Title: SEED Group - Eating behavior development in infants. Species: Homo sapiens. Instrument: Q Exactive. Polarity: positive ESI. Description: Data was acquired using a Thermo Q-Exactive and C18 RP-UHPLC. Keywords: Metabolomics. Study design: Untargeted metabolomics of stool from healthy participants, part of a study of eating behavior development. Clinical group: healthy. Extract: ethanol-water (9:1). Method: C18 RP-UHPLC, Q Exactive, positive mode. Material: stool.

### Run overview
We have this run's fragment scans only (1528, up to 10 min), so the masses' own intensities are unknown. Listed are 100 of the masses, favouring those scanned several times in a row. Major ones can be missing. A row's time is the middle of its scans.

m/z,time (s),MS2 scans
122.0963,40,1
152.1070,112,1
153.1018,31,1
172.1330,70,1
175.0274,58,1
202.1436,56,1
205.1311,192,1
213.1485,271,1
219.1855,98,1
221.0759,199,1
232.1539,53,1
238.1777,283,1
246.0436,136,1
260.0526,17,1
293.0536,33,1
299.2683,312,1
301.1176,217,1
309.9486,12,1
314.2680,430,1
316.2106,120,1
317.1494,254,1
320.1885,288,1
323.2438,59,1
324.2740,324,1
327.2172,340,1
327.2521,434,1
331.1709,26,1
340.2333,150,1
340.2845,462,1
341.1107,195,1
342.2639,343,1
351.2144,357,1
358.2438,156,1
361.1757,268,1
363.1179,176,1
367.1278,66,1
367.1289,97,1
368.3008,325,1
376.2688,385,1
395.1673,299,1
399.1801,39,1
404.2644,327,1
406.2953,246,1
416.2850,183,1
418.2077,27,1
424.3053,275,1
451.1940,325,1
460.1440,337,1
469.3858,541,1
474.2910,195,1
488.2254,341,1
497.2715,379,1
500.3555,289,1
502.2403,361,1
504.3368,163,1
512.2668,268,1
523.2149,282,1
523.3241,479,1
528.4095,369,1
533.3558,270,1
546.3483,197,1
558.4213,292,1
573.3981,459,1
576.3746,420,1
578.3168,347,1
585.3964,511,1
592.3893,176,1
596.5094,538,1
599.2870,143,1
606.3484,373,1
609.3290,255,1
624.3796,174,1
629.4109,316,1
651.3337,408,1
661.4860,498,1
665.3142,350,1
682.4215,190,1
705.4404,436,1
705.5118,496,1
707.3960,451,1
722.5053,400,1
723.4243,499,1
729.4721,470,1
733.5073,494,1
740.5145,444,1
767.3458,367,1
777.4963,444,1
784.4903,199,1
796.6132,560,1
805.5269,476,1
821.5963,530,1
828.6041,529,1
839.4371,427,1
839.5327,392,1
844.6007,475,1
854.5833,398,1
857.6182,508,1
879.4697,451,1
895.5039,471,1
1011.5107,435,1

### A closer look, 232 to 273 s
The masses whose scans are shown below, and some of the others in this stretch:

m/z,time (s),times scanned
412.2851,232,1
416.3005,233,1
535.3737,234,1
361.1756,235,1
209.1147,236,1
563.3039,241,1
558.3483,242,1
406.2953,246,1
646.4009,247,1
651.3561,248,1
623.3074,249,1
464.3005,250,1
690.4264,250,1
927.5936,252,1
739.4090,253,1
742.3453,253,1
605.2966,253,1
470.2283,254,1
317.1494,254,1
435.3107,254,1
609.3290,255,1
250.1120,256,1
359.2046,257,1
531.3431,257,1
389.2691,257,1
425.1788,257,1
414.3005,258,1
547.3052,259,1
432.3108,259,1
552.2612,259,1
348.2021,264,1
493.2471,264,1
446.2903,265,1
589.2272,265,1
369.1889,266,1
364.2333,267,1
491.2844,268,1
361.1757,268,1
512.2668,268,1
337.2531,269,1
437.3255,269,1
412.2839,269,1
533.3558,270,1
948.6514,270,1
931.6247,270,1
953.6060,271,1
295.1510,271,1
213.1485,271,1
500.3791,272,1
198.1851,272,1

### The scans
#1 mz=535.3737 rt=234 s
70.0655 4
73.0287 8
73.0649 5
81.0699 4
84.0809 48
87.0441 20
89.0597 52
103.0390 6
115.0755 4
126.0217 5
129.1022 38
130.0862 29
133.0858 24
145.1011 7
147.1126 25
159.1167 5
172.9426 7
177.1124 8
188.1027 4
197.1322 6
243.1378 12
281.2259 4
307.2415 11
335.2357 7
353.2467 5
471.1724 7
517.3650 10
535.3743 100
C30H51N2O6+; most likely C30H50N2O6 as [M+H]+. No structure assigned. Class: Steroids and steroid derivatives.
Possible structures for C30H50N2O6 [M+H]+ (probability): CC(CCC(=O)NC(CCCCN)C(=O)O)C1CCC2C3C(=O)CC4CC(O)CCC4(C)C3CC(O)C12C (in silico) 12%; not listed 88%
Peak formulas, by exact mass: 70.0655 C4H8N+; 73.0287 C3H5O2+; 73.0649 C4H9O+; 81.0699 C6H9+; 84.0809 C5H10N+; 87.0441 C4H7O2+; 103.0390 C4H7O3+; 115.0755 C6H11O2+; 129.1022 C6H13N2O+; 130.0862 C6H12NO2+; 145.1011 C11H13+; 147.1126 C6H15N2O2+; 159.1167 C12H15+; 197.1322 C15H17+; 243.1378 C16H19O2+; 281.2259 C21H29+; 517.3650 C30H49N2O5+ (H2O lost); 535.3743 precursor

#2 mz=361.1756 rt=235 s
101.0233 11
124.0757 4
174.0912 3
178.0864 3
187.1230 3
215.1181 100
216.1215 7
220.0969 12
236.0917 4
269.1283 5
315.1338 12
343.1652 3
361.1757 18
C19H25N2O5+; most likely C19H24N2O5 as [M+H]+. No structure assigned.
Peak formulas, by exact mass: 101.0233 C4H5O3+; 124.0757 C7H10NO+; 215.1181 C13H15N2O+ (C6H10O4 lost); 220.0969 C12H14NO3+ (C7H11NO2 lost); 269.1283 C16H17N2O2+ (C3H8O3 lost); 315.1338 C17H19N2O4+ (C2H6O lost); 361.1757 precursor

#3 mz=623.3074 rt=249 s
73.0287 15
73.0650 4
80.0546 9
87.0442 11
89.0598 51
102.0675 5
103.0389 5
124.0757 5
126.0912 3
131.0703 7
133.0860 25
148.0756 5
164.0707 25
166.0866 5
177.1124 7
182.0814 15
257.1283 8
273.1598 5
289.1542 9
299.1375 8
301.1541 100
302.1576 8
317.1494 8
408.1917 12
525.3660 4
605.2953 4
C33H43N4O8+; most likely C33H42N4O8 as [M+H]+. No structure assigned.
Peak formulas, by exact mass: 73.0287 C3H5O2+; 87.0442 C4H7O2+; 103.0389 C4H7O3+; 124.0757 C7H10NO+; 131.0703 C6H11O3+; 148.0756 C9H10NO+; 164.0707 C9H10NO2+; 166.0866 C9H12NO2+; 182.0814 C9H12NO3+; 257.1283 C15H17N2O2+; 273.1598 C16H21N2O2+; 289.1542 C16H21N2O3+; 301.1541 C17H21N2O3+; 317.1494 C17H21N2O4+; 408.1917 C23H26N3O4+

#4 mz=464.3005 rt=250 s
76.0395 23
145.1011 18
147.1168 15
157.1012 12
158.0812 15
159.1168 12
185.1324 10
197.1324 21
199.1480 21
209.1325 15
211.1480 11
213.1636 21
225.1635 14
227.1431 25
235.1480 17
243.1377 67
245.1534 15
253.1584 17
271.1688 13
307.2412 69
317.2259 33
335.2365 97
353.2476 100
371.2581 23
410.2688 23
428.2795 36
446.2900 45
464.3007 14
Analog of 3-alpha-7-beta-12-keto (CC(CCC(=O)O)C1CCC2C3C(O)CC4CC(O)CCC4(C)C3CC(=O)C12C); mass difference +57.0215, +C2H3NO. (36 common, 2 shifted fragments) Formula C26H41NO6, [M+H]+. Suggests a glycine residue added. The link is tentative.
Peak formulas, by exact mass: 145.1011 C11H13+; 147.1168 C11H15+; 157.1012 C12H13+; 159.1168 C12H15+; 185.1324 C14H17+; 197.1324 C15H17+; 199.1480 C15H19+; 209.1325 C16H17+; 211.1480 C16H19+; 213.1636 C16H21+; 225.1635 C17H21+; 227.1431 C16H19O+; 243.1377 C16H19O2+; 245.1534 C16H21O2+; 253.1584 C18H21O+; 271.1688 C18H23O2+ (C8H19NO4 lost); 307.2412 C23H31+; 317.2259 C24H29+; 335.2365 C24H31O+; 353.2476 C24H33O2+; 371.2581 C24H35O3+ (C2H7NO3 lost); 410.2688 C26H36NO3+ (3 H2O lost); 428.2795 C26H38NO4+ (2 H2O lost); 446.2900 C26H40NO5+ (H2O lost); 464.3007 precursor

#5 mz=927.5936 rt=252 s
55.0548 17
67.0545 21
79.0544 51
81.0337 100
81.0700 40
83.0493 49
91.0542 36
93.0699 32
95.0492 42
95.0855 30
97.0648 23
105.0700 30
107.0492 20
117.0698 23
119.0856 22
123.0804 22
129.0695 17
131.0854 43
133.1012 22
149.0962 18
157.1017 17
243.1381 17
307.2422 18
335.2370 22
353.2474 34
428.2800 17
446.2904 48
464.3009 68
Elutes with scan 4, and together they fit one molecule, C26H41NO6, as [M+H]+ there and [2M+H]+ here. The ion is then C52H83N2O12+.
Peak formulas, by exact mass: 55.0548 C4H7+; 67.0545 C5H7+; 79.0544 C6H7+; 81.0337 C5H5O+; 81.0700 C6H9+; 83.0493 C5H7O+; 91.0542 C7H7+; 93.0699 C7H9+; 95.0492 C6H7O+; 95.0855 C7H11+; 97.0648 C6H9O+; 105.0700 C8H9+; 107.0492 C7H7O+; 117.0698 C9H9+; 119.0856 C9H11+; 123.0804 C8H11O+; 129.0695 C10H9+; 131.0854 C10H11+; 149.0962 C10H13O+; 157.1017 C12H13+; 243.1381 C16H19O2+; 307.2422 C23H31+; 335.2370 C24H31O+; 353.2474 C24H33O2+; 428.2800 C26H38NO4+; 446.2904 C26H40NO5+; 464.3009 C26H42NO6+

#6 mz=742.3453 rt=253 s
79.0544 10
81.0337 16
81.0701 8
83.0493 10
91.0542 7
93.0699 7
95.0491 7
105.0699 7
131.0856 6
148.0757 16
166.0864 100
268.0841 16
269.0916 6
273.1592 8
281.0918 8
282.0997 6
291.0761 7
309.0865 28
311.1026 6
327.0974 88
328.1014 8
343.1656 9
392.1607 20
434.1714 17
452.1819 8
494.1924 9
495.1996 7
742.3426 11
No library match. Formula: undetermined. By mass alone: 131.0856 C10H11+, 105.0699 C8H9+, 95.0491 C6H7O+, 93.0699 C7H9+, 91.0542 C7H7+, 83.0493 C5H7O+, 81.0701 C6H9+, 81.0337 C5H5O+, 79.0544 C6H7+.

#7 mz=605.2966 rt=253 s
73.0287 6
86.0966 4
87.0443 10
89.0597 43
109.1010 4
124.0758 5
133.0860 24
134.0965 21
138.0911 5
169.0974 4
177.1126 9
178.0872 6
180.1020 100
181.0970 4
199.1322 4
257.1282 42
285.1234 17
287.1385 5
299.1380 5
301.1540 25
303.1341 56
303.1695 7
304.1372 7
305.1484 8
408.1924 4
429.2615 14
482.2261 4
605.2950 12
Appears at about the same time as scan 3, and together they fit one molecule, C33H42N4O8, as [M+H]+ there and [M+H-H2O]+ here. The ion is then C33H41N4O7+.
Peak formulas, by exact mass: 73.0287 C3H5O2+; 86.0966 C5H12N+; 87.0443 C4H7O2+; 109.1010 C8H13+; 124.0758 C7H10NO+; 134.0965 C9H12N+; 138.0911 C8H12NO+; 178.0872 C10H12NO2+; 180.1020 C10H14NO2+; 181.0970 C9H13N2O2+; 257.1282 C15H17N2O2+; 285.1234 C16H17N2O3+; 287.1385 C16H19N2O3+; 299.1380 C17H19N2O3+; 301.1540 C17H21N2O3+; 303.1341 C16H19N2O4+; 303.1695 C17H23N2O3+; 305.1484 C16H21N2O4+; 408.1924 C23H26N3O4+ (C10H15NO3 lost); 429.2615 C24H35N3O4+•; 605.2950 precursor

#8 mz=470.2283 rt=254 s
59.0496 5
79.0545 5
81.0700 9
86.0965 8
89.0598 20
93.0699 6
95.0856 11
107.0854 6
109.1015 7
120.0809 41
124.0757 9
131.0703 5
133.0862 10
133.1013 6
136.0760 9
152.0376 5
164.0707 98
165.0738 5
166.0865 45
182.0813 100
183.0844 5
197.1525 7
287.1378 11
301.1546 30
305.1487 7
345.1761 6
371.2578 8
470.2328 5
Ion formula probably C25H32N3O6+.
Peak formulas, by exact mass: 59.0496 C3H7O+; 79.0545 C6H7+; 81.0700 C6H9+; 86.0965 C5H12N+; 93.0699 C7H9+; 95.0856 C7H11+; 107.0854 C8H11+; 109.1015 C8H13+; 120.0809 C8H10N+; 124.0757 C7H10NO+; 131.0703 C6H11O3+; 136.0760 C8H10NO+; 164.0707 C9H10NO2+; 166.0865 C9H12NO2+; 182.0813 C9H12NO3+; 287.1378 C16H19N2O3+ (C9H13NO3 lost); 301.1546 C17H21N2O3+ (C8H11NO3 lost); 305.1487 C16H21N2O4+ (C9H11NO2 lost); 470.2328 precursor

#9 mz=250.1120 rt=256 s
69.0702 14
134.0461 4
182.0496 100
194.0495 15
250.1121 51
The ion is C11H16N5S+.
Peak formulas, by exact mass: 69.0702 C5H9+ (C6H7N5S lost); 182.0496 C6H8N5S+ (C5H8 lost); 194.0495 C7H8N5S+ (C4H8 lost); 250.1121 precursor

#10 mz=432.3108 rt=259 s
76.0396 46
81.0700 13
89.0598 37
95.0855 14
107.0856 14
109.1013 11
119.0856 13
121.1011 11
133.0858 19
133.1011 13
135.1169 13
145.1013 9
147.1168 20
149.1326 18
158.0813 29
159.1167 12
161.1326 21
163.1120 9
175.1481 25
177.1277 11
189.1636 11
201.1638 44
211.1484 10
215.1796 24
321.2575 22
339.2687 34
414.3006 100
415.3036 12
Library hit: Glycoursodeoxycholic acid; C26H43NO5; [M+H-H2O]+; CC(CCC(=O)NCC(=O)O)C1CCC2C3C(O)CC4CC(O)CCC4(C)C3CCC12C.
Peak formulas, by exact mass: 76.0396 C2H6NO2+; 81.0700 C6H9+; 95.0855 C7H11+; 107.0856 C8H11+; 109.1013 C8H13+; 119.0856 C9H11+; 121.1011 C9H13+; 135.1169 C10H15+; 145.1013 C11H13+; 147.1168 C11H15+; 149.1326 C11H17+; 158.0813 C7H12NO3+ from *C(C)CCC(=O)NCC(=O)O; 159.1167 C12H15+; 161.1326 C12H17+; 163.1120 C11H15O+; 175.1481 C13H19+; 177.1277 C12H17O+; 189.1636 C14H21+; 201.1638 C15H21+; 211.1484 C16H19+; 215.1796 C16H23+; 321.2575 C24H33+; 339.2687 C24H35O+ (C2H7NO3 lost); 414.3006 C26H40NO3+ (H2O lost)

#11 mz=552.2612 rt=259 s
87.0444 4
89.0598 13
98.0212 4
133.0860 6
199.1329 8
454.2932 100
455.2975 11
C26H43NNaO8S+; most likely C26H43NO8S as [M+Na]+. No structure assigned.
Peak formulas, by exact mass: 87.0444 C4H7O2+; 89.0598 C4H9O2+; 98.0212 C2H5NNaO2+; 199.1329 C11H19O3+; 454.2932 C26H41NNaO4+ (H2O4S lost)

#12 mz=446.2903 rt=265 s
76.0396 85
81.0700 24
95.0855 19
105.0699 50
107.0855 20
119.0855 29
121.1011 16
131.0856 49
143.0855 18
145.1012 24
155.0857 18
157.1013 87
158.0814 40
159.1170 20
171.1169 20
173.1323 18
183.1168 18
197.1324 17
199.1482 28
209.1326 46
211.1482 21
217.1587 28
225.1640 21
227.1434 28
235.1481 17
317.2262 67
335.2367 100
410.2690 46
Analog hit: glycocholic acid | CC(CCC(=O)NCC(=O)O)C1CCC2C3C(O)CC4CC(O)CCC4(C)C3CC(O)C12C | [M+H-H2O]+ | delta -2.0157 | -H2. 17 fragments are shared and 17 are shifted. That gives C26H40NO5+. Treat the relationship as a lead only.
Peak formulas, by exact mass: 76.0396 C2H6NO2+; 81.0700 C6H9+; 95.0855 C7H11+; 105.0699 C8H9+; 107.0855 C8H11+; 119.0855 C9H11+; 121.1011 C9H13+; 131.0856 C10H11+; 143.0855 C11H11+; 145.1012 C11H13+; 155.0857 C12H11+; 157.1013 C12H13+; 158.0814 C7H12NO3+; 159.1170 C12H15+; 171.1169 C13H15+; 173.1323 C13H17+; 183.1168 C14H15+; 197.1324 C15H17+; 199.1482 C15H19+; 209.1326 C16H17+; 211.1482 C16H19+; 225.1640 C17H21+; 227.1434 C16H19O+; 235.1481 C18H19+; 317.2262 C24H29+; 335.2367 C24H31O+; 410.2690 C26H36NO3+ (2 H2O lost)

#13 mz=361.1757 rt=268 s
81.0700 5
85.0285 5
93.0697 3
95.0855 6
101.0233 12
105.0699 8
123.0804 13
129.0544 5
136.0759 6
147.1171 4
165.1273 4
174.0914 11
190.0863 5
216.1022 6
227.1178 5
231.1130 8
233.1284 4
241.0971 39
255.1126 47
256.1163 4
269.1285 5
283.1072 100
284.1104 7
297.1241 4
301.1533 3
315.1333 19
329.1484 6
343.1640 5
C19H25N2O5+; most likely C19H24N2O5 as [M+H]+. No structure assigned.
Peak formulas, by exact mass: 81.0700 C6H9+; 85.0285 C4H5O2+; 95.0855 C7H11+; 101.0233 C4H5O3+; 105.0699 C8H9+; 123.0804 C8H11O+; 129.0544 C6H9O3+; 136.0759 C8H10NO+; 174.0914 C11H12NO+ (C8H13NO4 lost); 190.0863 C11H12NO2+ (C8H13NO3 lost); 216.1022 C13H14NO2+ (C6H11NO3 lost); 227.1178 C14H15N2O+ (C5H10O4 lost); 231.1130 C13H15N2O2+ (C6H10O3 lost); 233.1284 C13H17N2O2+ (C6H8O3 lost); 241.0971 C14H13N2O2+ (C5H12O3 lost); 255.1126 C15H15N2O2+ (C4H10O3 lost); 269.1285 C16H17N2O2+ (C3H8O3 lost); 283.1072 C16H15N2O3+; 315.1333 C17H19N2O4+ (C2H6O lost); 329.1484 C18H21N2O4+ (CH4O lost); 343.1640 C19H23N2O4+ (H2O lost)

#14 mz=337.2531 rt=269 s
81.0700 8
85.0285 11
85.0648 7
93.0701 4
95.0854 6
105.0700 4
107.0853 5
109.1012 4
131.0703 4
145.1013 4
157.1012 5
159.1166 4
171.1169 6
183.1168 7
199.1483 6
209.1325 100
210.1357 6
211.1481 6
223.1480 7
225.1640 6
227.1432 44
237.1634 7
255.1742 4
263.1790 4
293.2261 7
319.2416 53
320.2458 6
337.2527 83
Ion formula probably C24H33O+.
Peak formulas, by exact mass: 81.0700 C6H9+; 85.0648 C5H9O+; 93.0701 C7H9+; 95.0854 C7H11+; 107.0853 C8H11+; 109.1012 C8H13+; 145.1013 C11H13+ (C13H20O lost); 157.1012 C12H13+ (C12H20O lost); 159.1166 C12H15+ (C12H18O lost); 171.1169 C13H15+ (C11H18O lost); 183.1168 C14H15+ (C10H18O lost); 199.1483 C15H19+ (C9H14O lost); 209.1325 C16H17+ (C8H16O lost); 211.1481 C16H19+ (C8H14O lost); 223.1480 C17H19+ (C7H14O lost); 225.1640 C17H21+ (C7H12O lost); 227.1432 C16H19O+ (C8H14 lost); 237.1634 C18H21+ (C6H12O lost); 255.1742 C18H23O+ (C6H10 lost); 263.1790 C20H23+ (C4H10O lost); 293.2261 C22H29+ (C2H4O lost); 319.2416 C24H31+ (H2O lost); 337.2527 precursor

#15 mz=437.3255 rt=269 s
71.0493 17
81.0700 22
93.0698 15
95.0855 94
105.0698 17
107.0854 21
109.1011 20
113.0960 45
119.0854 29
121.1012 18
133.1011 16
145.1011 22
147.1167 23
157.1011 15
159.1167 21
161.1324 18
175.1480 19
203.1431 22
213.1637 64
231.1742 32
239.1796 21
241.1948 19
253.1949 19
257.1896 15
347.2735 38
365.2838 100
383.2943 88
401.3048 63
C26H45O5+; most likely C26H44O5 as [M+H]+. No structure assigned.
Peak formulas, by exact mass: 71.0493 C4H7O+; 81.0700 C6H9+; 93.0698 C7H9+; 95.0855 C7H11+; 105.0698 C8H9+; 107.0854 C8H11+; 109.1011 C8H13+; 113.0960 C7H13O+; 119.0854 C9H11+; 121.1012 C9H13+; 145.1011 C11H13+; 147.1167 C11H15+; 157.1011 C12H13+; 159.1167 C12H15+; 161.1324 C12H17+; 175.1480 C13H19+; 203.1431 C14H19O+; 213.1637 C16H21+; 231.1742 C16H23O+; 239.1796 C18H23+; 347.2735 C26H35+; 365.2838 C26H37O+; 383.2943 C26H39O2+ (3 H2O lost); 401.3048 C26H41O3+ (2 H2O lost)

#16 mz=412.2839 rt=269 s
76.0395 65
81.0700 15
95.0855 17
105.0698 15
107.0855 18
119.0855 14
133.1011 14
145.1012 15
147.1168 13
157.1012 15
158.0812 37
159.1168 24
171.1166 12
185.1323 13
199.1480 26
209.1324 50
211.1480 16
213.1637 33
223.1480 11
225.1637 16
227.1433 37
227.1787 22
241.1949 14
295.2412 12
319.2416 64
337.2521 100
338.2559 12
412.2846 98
The ion is C26H38NO3+.
Peak formulas, by exact mass: 76.0395 C2H6NO2+; 81.0700 C6H9+; 95.0855 C7H11+; 105.0698 C8H9+; 107.0855 C8H11+; 119.0855 C9H11+; 145.1012 C11H13+; 147.1168 C11H15+; 157.1012 C12H13+; 158.0812 C7H12NO3+; 159.1168 C12H15+; 171.1166 C13H15+; 185.1323 C14H17+; 199.1480 C15H19+; 209.1324 C16H17+; 211.1480 C16H19+; 213.1637 C16H21+ (C10H17NO3 lost); 223.1480 C17H19+ (C9H19NO3 lost); 225.1637 C17H21+ (C9H17NO3 lost); 227.1433 C16H19O+ (C10H19NO2 lost); 227.1787 C17H23+ (C9H15NO3 lost); 241.1949 C18H25+ (C8H13NO3 lost); 295.2412 C22H31+ (C4H7NO3 lost); 319.2416 C24H31+ (C2H7NO3 lost); 337.2521 C24H33O+ (C2H5NO2 lost); 412.2846 precursor

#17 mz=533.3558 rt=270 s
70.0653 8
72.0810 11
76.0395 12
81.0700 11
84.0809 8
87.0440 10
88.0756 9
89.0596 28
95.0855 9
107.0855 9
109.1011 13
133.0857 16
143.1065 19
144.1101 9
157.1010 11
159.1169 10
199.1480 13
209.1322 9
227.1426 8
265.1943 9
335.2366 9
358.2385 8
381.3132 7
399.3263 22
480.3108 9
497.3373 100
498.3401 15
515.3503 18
Ion formula probably C30H49N2O6+. This scan alone may not settle the call.
Peak formulas, by exact mass: 70.0653 C4H8N+; 72.0810 C4H10N+; 76.0395 C2H6NO2+; 81.0700 C6H9+; 84.0809 C5H10N+; 87.0440 C4H7O2+; 88.0756 C4H10NO+; 95.0855 C7H11+; 107.0855 C8H11+; 109.1011 C8H13+; 143.1065 C8H15O2+; 157.1010 C12H13+; 159.1169 C12H15+; 199.1480 C15H19+; 209.1322 C16H17+; 227.1426 C16H19O+; 265.1943 C20H25+; 358.2385 C22H32NO3+ (C8H17NO3 lost); 399.3263 C27H43O2+ (C3H6N2O4 lost); 480.3108 C30H42NO4+ (2 H2O + NH3 lost); 497.3373 C30H45N2O4+ (2 H2O lost)

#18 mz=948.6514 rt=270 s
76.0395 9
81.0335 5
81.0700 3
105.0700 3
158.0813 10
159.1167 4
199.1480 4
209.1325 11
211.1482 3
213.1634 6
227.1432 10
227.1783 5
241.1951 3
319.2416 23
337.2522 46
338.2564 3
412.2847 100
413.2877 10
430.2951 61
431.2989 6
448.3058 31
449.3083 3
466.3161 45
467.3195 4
Likely glycocholic acid, CC(CCC(=O)NCC(=O)O)C1CCC2C3C(O)CC4CC(O)CCC4(C)C3CC(O)C12C or a close isomer (C26H43NO6, [2M+NH4]+). Class: Steroids and steroid derivatives. Another ion of the same compound would help confirm this.
Peak formulas, by exact mass: 76.0395 C2H6NO2+; 81.0335 C5H5O+; 158.0813 C7H12NO3+; 159.1167 C12H15+; 199.1480 C15H19+; 209.1325 C16H17+; 213.1634 C16H21+; 227.1432 C16H19O+; 319.2416 C24H31+; 337.2522 C24H33O+; 412.2847 C26H38NO3+; 430.2951 C26H40NO4+; 448.3058 C26H42NO5+; 466.3161 C26H44NO6+

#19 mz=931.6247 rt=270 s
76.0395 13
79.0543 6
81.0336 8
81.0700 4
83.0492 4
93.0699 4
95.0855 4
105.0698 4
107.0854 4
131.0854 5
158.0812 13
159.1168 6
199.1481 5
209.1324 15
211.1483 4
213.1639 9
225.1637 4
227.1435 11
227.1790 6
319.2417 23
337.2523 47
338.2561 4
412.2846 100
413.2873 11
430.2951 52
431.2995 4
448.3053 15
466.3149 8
Appears at about the same time as scan 18, and together they fit one molecule, C26H43NO6, as [2M+NH4]+ there and [2M+H]+ here. So this ion is probably C52H87N2O12+.
Peak formulas, by exact mass: 76.0395 C2H6NO2+; 79.0543 C6H7+; 81.0336 C5H5O+; 81.0700 C6H9+; 83.0492 C5H7O+; 93.0699 C7H9+; 105.0698 C8H9+; 131.0854 C10H11+; 158.0812 C7H12NO3+; 159.1168 C12H15+; 199.1481 C15H19+; 209.1324 C16H17+; 213.1639 C16H21+; 227.1435 C16H19O+; 227.1790 C17H23+; 319.2417 C24H31+; 337.2523 C24H33O+; 412.2846 C26H38NO3+; 430.2951 C26H40NO4+; 448.3053 C26H42NO5+; 466.3149 C26H44NO6+

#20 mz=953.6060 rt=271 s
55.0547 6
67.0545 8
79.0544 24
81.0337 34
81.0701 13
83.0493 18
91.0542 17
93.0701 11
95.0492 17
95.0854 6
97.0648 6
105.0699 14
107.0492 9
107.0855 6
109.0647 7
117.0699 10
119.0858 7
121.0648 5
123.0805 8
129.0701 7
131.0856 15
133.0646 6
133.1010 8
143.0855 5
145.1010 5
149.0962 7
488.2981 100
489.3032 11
Elutes with scan 18, and together they fit one molecule, C26H43NO6, as [2M+NH4]+ there and [2M+Na]+ here. [2M+Na]+ of C26H43NO6; a weak lead is glycocholic acid, CC(CCC(=O)NCC(=O)O)C1CCC2C3C(O)CC4CC(O)CCC4(C)C3CC(O)C12C or something close to it. Another ion of the same compound would help confirm this.
Peak formulas, by exact mass: 55.0547 C4H7+; 67.0545 C5H7+; 79.0544 C6H7+; 81.0337 C5H5O+; 81.0701 C6H9+; 83.0493 C5H7O+; 91.0542 C7H7+; 93.0701 C7H9+; 95.0492 C6H7O+; 95.0854 C7H11+; 97.0648 C6H9O+; 105.0699 C8H9+; 107.0492 C7H7O+; 107.0855 C8H11+; 109.0647 C7H9O+; 117.0699 C9H9+; 119.0858 C9H11+; 121.0648 C8H9O+; 123.0805 C8H11O+; 129.0701 C10H9+; 131.0856 C10H11+; 133.0646 C9H9O+; 143.0855 C11H11+; 145.1010 C11H13+; 149.0962 C10H13O+; 488.2981 C26H43NNaO6+

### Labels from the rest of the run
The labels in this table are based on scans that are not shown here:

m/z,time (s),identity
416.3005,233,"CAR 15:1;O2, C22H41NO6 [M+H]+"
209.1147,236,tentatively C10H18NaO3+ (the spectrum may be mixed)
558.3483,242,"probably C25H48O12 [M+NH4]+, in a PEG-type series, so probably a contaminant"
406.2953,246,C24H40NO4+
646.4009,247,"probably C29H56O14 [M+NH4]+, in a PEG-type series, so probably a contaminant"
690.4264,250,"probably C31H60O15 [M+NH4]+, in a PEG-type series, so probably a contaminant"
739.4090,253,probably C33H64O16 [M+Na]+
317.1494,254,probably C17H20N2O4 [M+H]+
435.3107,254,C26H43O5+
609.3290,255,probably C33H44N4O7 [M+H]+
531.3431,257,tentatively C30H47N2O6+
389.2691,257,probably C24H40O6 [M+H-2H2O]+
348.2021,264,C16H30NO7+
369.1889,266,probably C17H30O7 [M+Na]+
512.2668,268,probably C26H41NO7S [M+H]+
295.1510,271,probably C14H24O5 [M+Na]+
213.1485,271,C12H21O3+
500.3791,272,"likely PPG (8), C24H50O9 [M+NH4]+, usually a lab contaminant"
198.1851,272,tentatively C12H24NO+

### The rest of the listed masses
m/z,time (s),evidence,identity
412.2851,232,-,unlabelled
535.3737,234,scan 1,probably C30H50N2O6 [M+H]+
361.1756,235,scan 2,probably C19H24N2O5 [M+H]+
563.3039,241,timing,"probably [M+Na]+ of the molecule that gives 558.3483 (C25H48O12), in a PEG-type series, so probably a contaminant"
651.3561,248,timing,"probably [M+Na]+ of the molecule that gives 646.4009 (C29H56O14), in a PEG-type series, so probably a contaminant"
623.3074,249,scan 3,probably C33H42N4O8 [M+H]+
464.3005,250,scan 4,probably C26H41NO6 [M+H]+
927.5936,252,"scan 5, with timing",probably [2M+H]+ of the molecule that gives 464.3005 (C26H41NO6)
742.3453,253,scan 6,unlabelled
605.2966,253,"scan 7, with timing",probably [M+H-H2O]+ of the molecule that gives 623.3074 (C33H42N4O8)
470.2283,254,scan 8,tentatively C25H32N3O6+
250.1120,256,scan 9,C11H16N5S+
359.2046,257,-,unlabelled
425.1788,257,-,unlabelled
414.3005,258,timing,probably [M+H-2H2O]+ of the molecule that gives 432.3108 (putatively Glycoursodeoxycholic acid)
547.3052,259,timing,probably [M+NH4]+ of the molecule that gives 552.2612 (C26H43NO8S)
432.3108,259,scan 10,"putatively Glycoursodeoxycholic acid, C26H43NO5 [M+H-H2O]+"
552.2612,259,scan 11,probably C26H43NO8S [M+Na]+
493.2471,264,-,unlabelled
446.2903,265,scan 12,C26H40NO5+
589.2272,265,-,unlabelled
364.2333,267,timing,probably [M+NH4]+ of the molecule that gives 369.1889 (C17H30O7)
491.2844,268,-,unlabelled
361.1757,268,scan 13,probably C19H24N2O5 [M+H]+
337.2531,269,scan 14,tentatively C24H33O+
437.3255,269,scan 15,probably C26H44O5 [M+H]+
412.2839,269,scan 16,C26H38NO3+
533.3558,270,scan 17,tentatively C30H49N2O6+
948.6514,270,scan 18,"likely glycocholic acid or an isomer, C26H43NO6 [2M+NH4]+"
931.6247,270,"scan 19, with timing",probably [2M+H]+ of the molecule that gives 948.6514 (likely glycocholic acid or an isomer)
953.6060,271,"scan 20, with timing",probably [2M+Na]+ of the molecule that gives 948.6514 (likely glycocholic acid or an isomer)

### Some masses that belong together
- At 242 s, 2 masses probably come from one molecule, C25H48O12, in a PEG-type series, so probably a contaminant: 558.3483 [M+NH4]+ and 563.3039 [M+Na]+.
- At 247 s, 2 masses probably come from one molecule, C29H56O14, in a PEG-type series, so probably a contaminant: 646.4009 [M+NH4]+ and 651.3561 [M+Na]+.
- At 249 s, 2 masses probably come from one molecule, C33H42N4O8: 623.3074 [M+H]+ and 605.2966 [M+H-H2O]+.
- At 250 s, 2 masses probably come from one molecule, C26H41NO6: 464.3005 [M+H]+ and 927.5936 [2M+H]+.
- At 259 s, 2 masses probably come from one molecule, putatively Glycoursodeoxycholic acid (C26H43NO5): 432.3108 [M+H-H2O]+ and 414.3005 [M+H-2H2O]+.
- At 259 s, 2 masses probably come from one molecule, C26H43NO8S: 552.2612 [M+Na]+ and 547.3052 [M+NH4]+.
- At 266 s, 2 masses probably come from one molecule, C17H30O7: 369.1889 [M+Na]+ and 364.2333 [M+NH4]+.
- At 270 s, 3 masses probably come from one molecule, likely glycocholic acid or an isomer (C26H43NO6): 948.6514 [2M+NH4]+, 931.6247 [2M+H]+ and 953.6060 [2M+Na]+.